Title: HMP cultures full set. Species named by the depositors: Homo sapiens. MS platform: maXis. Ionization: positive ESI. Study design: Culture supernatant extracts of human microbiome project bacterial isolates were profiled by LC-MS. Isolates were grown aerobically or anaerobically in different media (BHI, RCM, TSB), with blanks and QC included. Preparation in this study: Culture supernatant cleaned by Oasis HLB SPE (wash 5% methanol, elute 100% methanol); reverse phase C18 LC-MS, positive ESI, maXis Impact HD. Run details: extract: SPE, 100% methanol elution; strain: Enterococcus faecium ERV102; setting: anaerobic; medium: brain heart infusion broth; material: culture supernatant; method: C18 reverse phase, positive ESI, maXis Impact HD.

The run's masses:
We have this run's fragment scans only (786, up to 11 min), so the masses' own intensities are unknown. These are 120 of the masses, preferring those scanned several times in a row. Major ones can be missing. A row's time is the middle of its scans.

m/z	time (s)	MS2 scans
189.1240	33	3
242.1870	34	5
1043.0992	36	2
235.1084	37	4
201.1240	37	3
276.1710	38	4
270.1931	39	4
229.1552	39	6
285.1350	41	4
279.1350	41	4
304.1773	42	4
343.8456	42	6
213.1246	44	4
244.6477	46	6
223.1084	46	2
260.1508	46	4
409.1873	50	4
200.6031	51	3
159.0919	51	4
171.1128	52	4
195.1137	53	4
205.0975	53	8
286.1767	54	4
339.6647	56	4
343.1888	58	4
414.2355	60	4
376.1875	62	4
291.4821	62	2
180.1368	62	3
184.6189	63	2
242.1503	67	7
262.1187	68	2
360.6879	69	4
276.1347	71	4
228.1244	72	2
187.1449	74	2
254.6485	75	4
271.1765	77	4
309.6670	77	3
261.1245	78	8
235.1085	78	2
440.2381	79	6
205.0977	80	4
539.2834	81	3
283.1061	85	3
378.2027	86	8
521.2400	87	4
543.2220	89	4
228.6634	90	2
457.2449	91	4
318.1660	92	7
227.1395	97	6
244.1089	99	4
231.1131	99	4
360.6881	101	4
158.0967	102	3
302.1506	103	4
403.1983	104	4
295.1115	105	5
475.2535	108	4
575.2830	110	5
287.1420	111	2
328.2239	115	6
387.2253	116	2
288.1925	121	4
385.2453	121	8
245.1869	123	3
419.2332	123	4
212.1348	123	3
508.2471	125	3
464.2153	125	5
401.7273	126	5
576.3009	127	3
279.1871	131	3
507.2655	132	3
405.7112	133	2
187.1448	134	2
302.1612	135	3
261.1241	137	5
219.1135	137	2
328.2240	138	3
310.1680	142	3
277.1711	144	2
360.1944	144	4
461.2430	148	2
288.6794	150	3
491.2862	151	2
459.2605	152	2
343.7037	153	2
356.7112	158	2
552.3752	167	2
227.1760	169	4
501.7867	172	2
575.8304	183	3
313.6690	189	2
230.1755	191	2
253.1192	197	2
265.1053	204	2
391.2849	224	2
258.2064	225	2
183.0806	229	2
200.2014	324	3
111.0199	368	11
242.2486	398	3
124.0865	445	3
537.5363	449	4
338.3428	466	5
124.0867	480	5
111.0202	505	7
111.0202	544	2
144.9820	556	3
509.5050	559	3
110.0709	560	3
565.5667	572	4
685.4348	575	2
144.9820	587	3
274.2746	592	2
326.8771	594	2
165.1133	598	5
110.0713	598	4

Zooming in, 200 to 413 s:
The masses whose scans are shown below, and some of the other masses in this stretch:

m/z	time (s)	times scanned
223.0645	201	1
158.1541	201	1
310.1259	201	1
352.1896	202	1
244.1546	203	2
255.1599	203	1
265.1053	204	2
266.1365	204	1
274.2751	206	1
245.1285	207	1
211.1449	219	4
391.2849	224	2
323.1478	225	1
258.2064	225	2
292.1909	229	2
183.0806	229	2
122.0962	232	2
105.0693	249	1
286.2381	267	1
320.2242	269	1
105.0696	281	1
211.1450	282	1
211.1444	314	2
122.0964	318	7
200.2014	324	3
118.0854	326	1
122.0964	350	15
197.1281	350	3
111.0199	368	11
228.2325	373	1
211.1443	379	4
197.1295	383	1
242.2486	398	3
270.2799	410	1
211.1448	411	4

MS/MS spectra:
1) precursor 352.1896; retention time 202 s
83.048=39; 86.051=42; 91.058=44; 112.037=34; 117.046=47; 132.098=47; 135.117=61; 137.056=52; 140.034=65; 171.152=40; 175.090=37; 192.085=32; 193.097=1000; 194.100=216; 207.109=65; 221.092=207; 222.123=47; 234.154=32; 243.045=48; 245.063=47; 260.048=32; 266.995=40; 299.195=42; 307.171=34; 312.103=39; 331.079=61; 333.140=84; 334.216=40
Low-mass fragments fit 140.034 C6H6NO3+, 135.117 C10H15+. No confident formula. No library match.

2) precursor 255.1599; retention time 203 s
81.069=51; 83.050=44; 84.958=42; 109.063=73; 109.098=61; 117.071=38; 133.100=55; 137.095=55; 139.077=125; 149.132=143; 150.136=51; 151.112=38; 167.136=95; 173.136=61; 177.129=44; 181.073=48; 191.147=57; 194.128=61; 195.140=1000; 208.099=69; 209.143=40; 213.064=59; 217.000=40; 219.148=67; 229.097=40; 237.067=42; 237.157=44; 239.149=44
Ion formula C14H23O4+; adduct and structure open. A better scan would help confirm this.

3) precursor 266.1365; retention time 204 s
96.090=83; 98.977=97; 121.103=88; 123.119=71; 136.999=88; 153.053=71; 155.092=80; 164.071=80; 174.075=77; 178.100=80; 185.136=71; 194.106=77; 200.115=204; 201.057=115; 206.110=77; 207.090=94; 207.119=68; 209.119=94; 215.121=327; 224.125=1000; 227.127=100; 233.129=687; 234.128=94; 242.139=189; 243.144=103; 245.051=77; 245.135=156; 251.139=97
Ion formula C12H21NNaO4+; adduct and structure open. Another ion of the same compound would help confirm this.

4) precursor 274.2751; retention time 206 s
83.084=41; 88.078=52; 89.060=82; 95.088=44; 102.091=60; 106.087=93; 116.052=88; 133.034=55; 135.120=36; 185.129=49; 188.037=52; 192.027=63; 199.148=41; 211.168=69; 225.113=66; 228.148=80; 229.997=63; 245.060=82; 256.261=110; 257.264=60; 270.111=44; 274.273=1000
Ion formula C16H36NO2+; adduct and structure open.

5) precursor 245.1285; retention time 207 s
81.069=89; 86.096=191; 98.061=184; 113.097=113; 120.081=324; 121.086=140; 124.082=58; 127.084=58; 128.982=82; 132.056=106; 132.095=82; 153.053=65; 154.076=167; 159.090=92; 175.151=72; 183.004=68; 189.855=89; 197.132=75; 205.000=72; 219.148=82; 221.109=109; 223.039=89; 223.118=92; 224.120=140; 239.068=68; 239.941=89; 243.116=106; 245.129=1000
[M+H]+ of C14H16N2O2; a weak lead is cyclo(L-Phe-D-Pro), O=C1NC(Cc2ccccc2)C(=O)N2CCCC12 or something close to it.

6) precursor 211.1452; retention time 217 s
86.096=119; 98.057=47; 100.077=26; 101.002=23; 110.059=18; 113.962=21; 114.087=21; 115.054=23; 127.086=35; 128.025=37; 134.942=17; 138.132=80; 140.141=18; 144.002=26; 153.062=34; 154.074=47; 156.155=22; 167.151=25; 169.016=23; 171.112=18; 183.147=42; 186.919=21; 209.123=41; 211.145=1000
[M+H]+ of C11H18N2O2; a weak lead is Cyclo(proline-leucine), CC(C)CC1NC(=O)C2CCCN2C1=O or something close to it.

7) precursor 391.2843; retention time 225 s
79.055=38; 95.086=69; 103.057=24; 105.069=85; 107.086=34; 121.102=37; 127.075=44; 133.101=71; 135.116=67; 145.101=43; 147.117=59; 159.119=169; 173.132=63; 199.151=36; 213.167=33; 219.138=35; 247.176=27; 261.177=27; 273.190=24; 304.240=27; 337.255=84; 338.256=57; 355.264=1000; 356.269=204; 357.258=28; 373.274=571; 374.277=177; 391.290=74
[M+H]+ of C24H38O4; a weak lead is 3a,7k-chenodeoxy-cholic-acid, CC(CCC(=O)O)C1CCC2C3C(=O)CC4CC(O)CCC4(C)C3CCC12C or something close to it.
Peak assignments:
- 95.086 C7H11+
- 105.069 C8H9+
- 127.075 C7H11O2+
- 133.101 C10H13+
- 135.116 C10H15+
- 145.101 C11H13+
- 147.117 C11H15+
- 173.132 C13H17+
- 337.255 C24H33O+ (loss of 3 H2O)
- 355.264 C24H35O2+ (loss of 2 H2O)
- 373.274 C24H37O3+ (loss of H2O)
Ranked candidates:
- 3a,7k-chenodeoxy-cholic-acid, CC(CCC(=O)O)C1CCC2C3C(=O)CC4CC(O)CCC4(C)C3CCC12C as [M+H]+: 0.29
- 3beta-Hydroxy-11-oxo-5beta-cholan-24-oic Acid, CC(CCC(=O)O)C1CCC2C3CCC4CC(O)CCC4(C)C3C(=O)CC12C as [M+H]+: 0.09
- CC(CCC(=O)O)C1CCC2C3CC(=O)C4CC(O)CCC4(C)C3CCC12C as [M+H]+: 0.08
- 6a,12a-Dihydroxylithocholic acid, CC(CCC(=O)O)C1CCC2C3CC(O)C4CC(O)CCC4(C)C3CC(O)C12C as [M+H-H2O]+: 0.05
- CC(CCC(=O)O)C1CCC2C3CCC4CCCCC4(C)C3C(=O)C(O)C12C as [M+H]+: 0.03
- not listed: 0.46

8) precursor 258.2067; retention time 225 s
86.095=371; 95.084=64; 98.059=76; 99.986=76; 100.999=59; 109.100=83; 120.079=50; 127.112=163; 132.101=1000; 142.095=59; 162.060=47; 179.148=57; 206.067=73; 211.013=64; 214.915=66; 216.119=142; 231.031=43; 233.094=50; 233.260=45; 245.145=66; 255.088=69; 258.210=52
Likely formula C14H27NO3 ([M+H]+, ion C14H28NO3+). A better scan would help confirm this.
Peak assignments:
- 98.059 C5H8NO+
- 127.112 C8H15O+
- 132.101 C6H14NO2+

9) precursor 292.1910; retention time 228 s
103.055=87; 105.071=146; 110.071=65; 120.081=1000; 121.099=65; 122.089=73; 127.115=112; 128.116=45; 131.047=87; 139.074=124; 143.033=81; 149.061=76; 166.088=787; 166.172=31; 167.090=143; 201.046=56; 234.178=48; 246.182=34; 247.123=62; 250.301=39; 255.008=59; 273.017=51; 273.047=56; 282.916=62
Likely formula C17H25NO3 ([M+H]+, ion C17H26NO3+). A better scan would help confirm this.
Peak assignments:
- 103.055 C8H7+
- 105.071 C8H9+
- 139.074 C8H11O2+
- 149.061 C9H9O2+
Ranked candidates for C17H25NO3 [M+H]+:
- Phe-C8:0, CCCCCCCC(=O)NC(Cc1ccccc1)C(=O)O: 0.17
- not listed: 0.83

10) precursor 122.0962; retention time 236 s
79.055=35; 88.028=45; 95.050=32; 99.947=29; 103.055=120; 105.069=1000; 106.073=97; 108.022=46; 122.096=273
Ion formula C8H12N+; adduct and structure open. A better scan would help confirm this.
Peak assignments:
- 105.069 C8H9+ (loss of NH3)
- 122.096 C8H12N+ (precursor)

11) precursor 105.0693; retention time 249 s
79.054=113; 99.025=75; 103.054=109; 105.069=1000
Ion formula C8H9+; adduct and structure open.

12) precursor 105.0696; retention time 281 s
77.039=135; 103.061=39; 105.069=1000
Ion formula C8H9+; adduct and structure open. A better scan would help confirm this.
Peak assignments:
- 77.039 C6H5+ (loss of C2H4)
- 105.069 C8H9+ (precursor)
Ranked candidates for C8H10O [M+H-H2O]+:
- 1-Phenylethanol, CC(O)c1ccccc1: 0.12
- 3-methylbenzyl alcohol, Cc1cccc(CO)c1: 0.05
- 4-Methylbenzyl alcohol, Cc1ccc(CO)cc1: 0.04
- not listed: 0.79

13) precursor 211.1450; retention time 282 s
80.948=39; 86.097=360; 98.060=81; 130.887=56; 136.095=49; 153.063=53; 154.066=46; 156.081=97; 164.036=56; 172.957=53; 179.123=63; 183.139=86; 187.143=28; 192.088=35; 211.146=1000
Tentative composition C11H19N2O2+. A better scan would help confirm this.

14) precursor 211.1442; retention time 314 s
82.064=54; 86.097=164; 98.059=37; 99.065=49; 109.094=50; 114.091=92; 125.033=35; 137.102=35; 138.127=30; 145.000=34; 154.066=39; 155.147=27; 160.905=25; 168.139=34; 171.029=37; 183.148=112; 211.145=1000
[M+H]+ of C11H18N2O2; a weak lead is Cyclo(proline-leucine), CC(C)CC1NC(=O)C2CCCN2C1=O or something close to it. Class: Carboxylic acids and derivatives.
Peak assignments:
- 82.064 C5H8N+
- 86.097 C5H12N+
- 98.059 C5H8NO+
- 114.091 C6H12NO+ (loss of C5H7NO)
- 125.033 C5H5N2O2+ (loss of C6H14)
- 138.127 C9H16N+ (loss of C2H3NO2)
- 168.139 C10H18NO+ (loss of HNCO)
- 183.148 C10H19N2O+ (loss of CO)
- 211.145 C11H19N2O2+ (precursor)
Ranked candidates for C11H18N2O2 [M+H]+:
- Cyclo(proline-leucine), CC(C)CC1NC(=O)C2CCCN2C1=O: 0.39
- CCCCC1NC(=O)C2CCCN2C1=O: 0.06
- not listed: 0.55

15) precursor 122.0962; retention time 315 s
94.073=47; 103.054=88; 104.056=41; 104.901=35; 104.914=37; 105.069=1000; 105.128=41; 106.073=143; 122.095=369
Tentative composition C8H12N+. A better scan would help confirm this.

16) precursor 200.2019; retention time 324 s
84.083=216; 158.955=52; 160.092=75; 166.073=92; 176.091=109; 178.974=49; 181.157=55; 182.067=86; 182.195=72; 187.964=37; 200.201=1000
Ion formula C12H26NO+; adduct and structure open. A better scan would help confirm this.

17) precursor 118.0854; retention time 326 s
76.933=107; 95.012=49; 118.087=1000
Tentative composition C5H12NO2+. A better scan would help confirm this.

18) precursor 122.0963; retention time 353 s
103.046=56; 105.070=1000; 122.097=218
Ion formula C8H12N+; adduct and structure open.
Peak assignments:
- 105.070 C8H9+ (loss of NH3)
- 122.097 C8H12N+ (precursor)

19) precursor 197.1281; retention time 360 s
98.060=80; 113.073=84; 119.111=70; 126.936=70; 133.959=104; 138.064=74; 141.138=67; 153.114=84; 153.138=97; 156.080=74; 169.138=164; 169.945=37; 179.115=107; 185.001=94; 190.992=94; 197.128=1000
Tentative composition C10H17N2O2+.

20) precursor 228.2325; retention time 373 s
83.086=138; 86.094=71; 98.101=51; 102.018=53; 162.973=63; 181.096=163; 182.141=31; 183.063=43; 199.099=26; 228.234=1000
Tentative composition C14H30NO+. A better scan would help confirm this.

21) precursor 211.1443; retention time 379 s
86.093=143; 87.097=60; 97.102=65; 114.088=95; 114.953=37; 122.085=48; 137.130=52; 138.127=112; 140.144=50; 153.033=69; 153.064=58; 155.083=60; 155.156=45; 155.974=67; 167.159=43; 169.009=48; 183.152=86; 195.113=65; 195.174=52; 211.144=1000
Ion formula C11H19N2O2+; adduct and structure open.

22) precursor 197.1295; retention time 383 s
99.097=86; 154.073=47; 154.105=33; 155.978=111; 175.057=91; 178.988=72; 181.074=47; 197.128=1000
Tentative composition C10H17N2O2+. A better scan would help confirm this.

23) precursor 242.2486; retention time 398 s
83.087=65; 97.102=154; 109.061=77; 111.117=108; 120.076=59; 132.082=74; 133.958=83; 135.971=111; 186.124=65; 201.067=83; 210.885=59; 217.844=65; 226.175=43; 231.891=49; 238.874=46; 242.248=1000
Tentative composition C15H32NO+. A better scan would help confirm this.

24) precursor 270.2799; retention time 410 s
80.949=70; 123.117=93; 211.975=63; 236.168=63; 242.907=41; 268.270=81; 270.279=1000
Tentative composition C17H36NO+. A better scan would help confirm this.

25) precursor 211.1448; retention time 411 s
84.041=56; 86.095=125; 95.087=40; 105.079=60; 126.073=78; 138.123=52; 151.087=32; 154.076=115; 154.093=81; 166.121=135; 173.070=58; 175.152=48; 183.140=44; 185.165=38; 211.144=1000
Tentative composition C11H19N2O2+.

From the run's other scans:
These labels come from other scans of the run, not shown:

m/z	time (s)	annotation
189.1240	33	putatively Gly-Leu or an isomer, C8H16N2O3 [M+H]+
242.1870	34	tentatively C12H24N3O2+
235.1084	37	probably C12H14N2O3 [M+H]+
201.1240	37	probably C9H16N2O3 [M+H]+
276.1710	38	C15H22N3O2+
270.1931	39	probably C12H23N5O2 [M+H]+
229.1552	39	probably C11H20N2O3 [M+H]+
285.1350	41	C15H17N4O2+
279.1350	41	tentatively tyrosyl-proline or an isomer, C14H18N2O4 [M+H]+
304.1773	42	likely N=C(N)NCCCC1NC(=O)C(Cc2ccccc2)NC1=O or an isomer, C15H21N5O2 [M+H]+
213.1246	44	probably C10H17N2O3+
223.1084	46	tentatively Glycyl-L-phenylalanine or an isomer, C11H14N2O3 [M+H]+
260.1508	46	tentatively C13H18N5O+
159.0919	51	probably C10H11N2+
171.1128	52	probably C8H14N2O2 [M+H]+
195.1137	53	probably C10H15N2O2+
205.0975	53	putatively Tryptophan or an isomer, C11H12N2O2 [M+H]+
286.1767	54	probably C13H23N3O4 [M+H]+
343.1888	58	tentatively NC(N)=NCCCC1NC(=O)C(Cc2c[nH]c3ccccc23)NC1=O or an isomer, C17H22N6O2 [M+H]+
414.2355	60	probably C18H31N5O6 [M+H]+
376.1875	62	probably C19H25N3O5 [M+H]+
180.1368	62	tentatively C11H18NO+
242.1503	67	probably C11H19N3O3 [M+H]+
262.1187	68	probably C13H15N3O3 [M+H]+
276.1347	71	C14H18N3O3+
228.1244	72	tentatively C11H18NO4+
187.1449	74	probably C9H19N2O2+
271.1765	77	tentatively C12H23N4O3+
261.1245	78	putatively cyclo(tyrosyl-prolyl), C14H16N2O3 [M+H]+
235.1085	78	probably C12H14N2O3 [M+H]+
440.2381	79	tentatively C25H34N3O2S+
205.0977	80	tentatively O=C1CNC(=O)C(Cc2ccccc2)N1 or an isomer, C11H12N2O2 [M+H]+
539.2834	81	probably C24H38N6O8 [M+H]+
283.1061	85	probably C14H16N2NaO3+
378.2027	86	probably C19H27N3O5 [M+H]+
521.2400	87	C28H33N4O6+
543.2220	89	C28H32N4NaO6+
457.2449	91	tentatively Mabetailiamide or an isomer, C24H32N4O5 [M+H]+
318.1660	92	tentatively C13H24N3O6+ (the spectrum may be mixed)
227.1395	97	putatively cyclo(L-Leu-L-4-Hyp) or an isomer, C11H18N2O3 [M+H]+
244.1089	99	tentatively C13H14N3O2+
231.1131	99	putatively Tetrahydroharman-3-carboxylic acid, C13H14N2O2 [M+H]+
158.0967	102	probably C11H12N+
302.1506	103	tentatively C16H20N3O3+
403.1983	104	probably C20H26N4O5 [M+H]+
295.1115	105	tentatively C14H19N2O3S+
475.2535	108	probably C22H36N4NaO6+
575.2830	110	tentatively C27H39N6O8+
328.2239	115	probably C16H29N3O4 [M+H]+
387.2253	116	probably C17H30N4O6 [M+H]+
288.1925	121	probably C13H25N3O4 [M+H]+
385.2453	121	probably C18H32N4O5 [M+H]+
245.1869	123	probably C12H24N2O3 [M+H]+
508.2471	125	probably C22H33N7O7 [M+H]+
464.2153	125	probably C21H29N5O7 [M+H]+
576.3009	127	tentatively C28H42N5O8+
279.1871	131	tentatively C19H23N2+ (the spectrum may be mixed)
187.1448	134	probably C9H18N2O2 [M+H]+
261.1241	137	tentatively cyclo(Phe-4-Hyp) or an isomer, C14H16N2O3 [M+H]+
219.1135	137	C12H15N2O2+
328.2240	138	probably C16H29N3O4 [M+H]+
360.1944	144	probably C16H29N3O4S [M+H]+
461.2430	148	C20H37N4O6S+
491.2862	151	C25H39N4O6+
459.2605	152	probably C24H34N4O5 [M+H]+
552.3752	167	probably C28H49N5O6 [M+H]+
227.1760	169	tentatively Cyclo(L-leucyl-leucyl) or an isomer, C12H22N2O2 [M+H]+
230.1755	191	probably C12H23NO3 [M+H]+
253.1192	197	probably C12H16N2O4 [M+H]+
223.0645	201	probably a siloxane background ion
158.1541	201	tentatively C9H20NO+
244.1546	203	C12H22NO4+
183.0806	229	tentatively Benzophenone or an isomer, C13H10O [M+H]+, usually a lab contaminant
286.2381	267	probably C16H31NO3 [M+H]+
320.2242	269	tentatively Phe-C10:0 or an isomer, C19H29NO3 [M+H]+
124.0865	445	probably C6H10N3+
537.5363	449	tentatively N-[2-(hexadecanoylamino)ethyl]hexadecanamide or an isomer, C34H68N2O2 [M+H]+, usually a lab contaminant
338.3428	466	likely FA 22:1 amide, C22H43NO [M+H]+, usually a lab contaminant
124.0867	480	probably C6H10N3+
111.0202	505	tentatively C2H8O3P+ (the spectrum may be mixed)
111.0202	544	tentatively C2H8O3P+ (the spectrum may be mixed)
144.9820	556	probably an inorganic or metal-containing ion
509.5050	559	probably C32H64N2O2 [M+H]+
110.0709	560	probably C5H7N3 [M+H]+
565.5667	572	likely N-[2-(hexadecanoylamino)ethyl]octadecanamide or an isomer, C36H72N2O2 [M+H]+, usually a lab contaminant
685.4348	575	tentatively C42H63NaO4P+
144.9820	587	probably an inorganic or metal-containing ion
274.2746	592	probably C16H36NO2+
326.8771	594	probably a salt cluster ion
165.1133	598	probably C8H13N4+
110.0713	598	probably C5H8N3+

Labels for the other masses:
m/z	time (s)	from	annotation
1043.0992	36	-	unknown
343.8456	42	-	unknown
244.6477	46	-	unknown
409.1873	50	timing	probably [2M+H]+ of the molecule that gives 205.0975 (putatively Tryptophan or an isomer)
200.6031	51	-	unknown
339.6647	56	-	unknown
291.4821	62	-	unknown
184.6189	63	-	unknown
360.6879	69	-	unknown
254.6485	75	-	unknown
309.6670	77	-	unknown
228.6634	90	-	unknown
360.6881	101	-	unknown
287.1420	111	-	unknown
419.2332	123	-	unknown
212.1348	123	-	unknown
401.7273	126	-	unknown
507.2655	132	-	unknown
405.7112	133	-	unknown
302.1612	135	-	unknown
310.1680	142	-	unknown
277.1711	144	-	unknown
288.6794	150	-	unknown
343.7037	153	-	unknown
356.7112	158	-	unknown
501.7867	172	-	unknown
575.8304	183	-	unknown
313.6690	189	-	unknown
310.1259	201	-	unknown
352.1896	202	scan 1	unknown
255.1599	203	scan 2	probably C14H23O4+
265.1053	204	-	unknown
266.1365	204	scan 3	probably C12H21NNaO4+
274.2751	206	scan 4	probably C16H36NO2+
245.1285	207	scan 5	tentatively cyclo(L-Phe-D-Pro) or an isomer, C14H16N2O2 [M+H]+
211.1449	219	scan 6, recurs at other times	tentatively Cyclo(proline-leucine) or an isomer, C11H18N2O2 [M+H]+ (perhaps background, or a peak's tail)
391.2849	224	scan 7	tentatively 3a,7k-chenodeoxy-cholic-acid or an isomer, C24H38O4 [M+H]+
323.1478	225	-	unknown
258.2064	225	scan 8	probably C14H27NO3 [M+H]+
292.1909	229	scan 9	probably C17H25NO3 [M+H]+
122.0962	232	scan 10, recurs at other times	probably C8H12N+ (perhaps background, or a peak's tail)
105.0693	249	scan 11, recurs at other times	probably C8H9+ (perhaps background, or a peak's tail)
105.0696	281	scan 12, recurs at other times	probably C8H9+ (perhaps background, or a peak's tail)
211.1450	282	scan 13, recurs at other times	tentatively C11H19N2O2+ (perhaps background, or a peak's tail)
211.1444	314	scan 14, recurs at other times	tentatively Cyclo(proline-leucine) or an isomer, C11H18N2O2 [M+H]+ (perhaps background, or a peak's tail)
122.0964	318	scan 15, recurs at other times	tentatively C8H12N+ (perhaps background, or a peak's tail)
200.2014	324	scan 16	probably C12H26NO+
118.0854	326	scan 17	tentatively C5H12NO2+
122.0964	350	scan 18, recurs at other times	C8H12N+ (perhaps background, or a peak's tail)
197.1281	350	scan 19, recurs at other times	tentatively C10H17N2O2+ (perhaps background, or a peak's tail)
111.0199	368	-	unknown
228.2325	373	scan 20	tentatively C14H30NO+
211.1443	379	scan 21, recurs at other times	probably C11H19N2O2+ (perhaps background, or a peak's tail)
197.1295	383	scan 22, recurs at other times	tentatively C10H17N2O2+ (perhaps background, or a peak's tail)
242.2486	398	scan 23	tentatively C15H32NO+
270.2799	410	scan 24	tentatively C17H36NO+
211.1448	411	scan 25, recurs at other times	tentatively C11H19N2O2+ (perhaps background, or a peak's tail)

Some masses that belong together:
- At 53 s, 2 masses probably come from one molecule, putatively Tryptophan or an isomer (C11H12N2O2): 205.0975 [M+H]+ and 409.1873 [2M+H]+.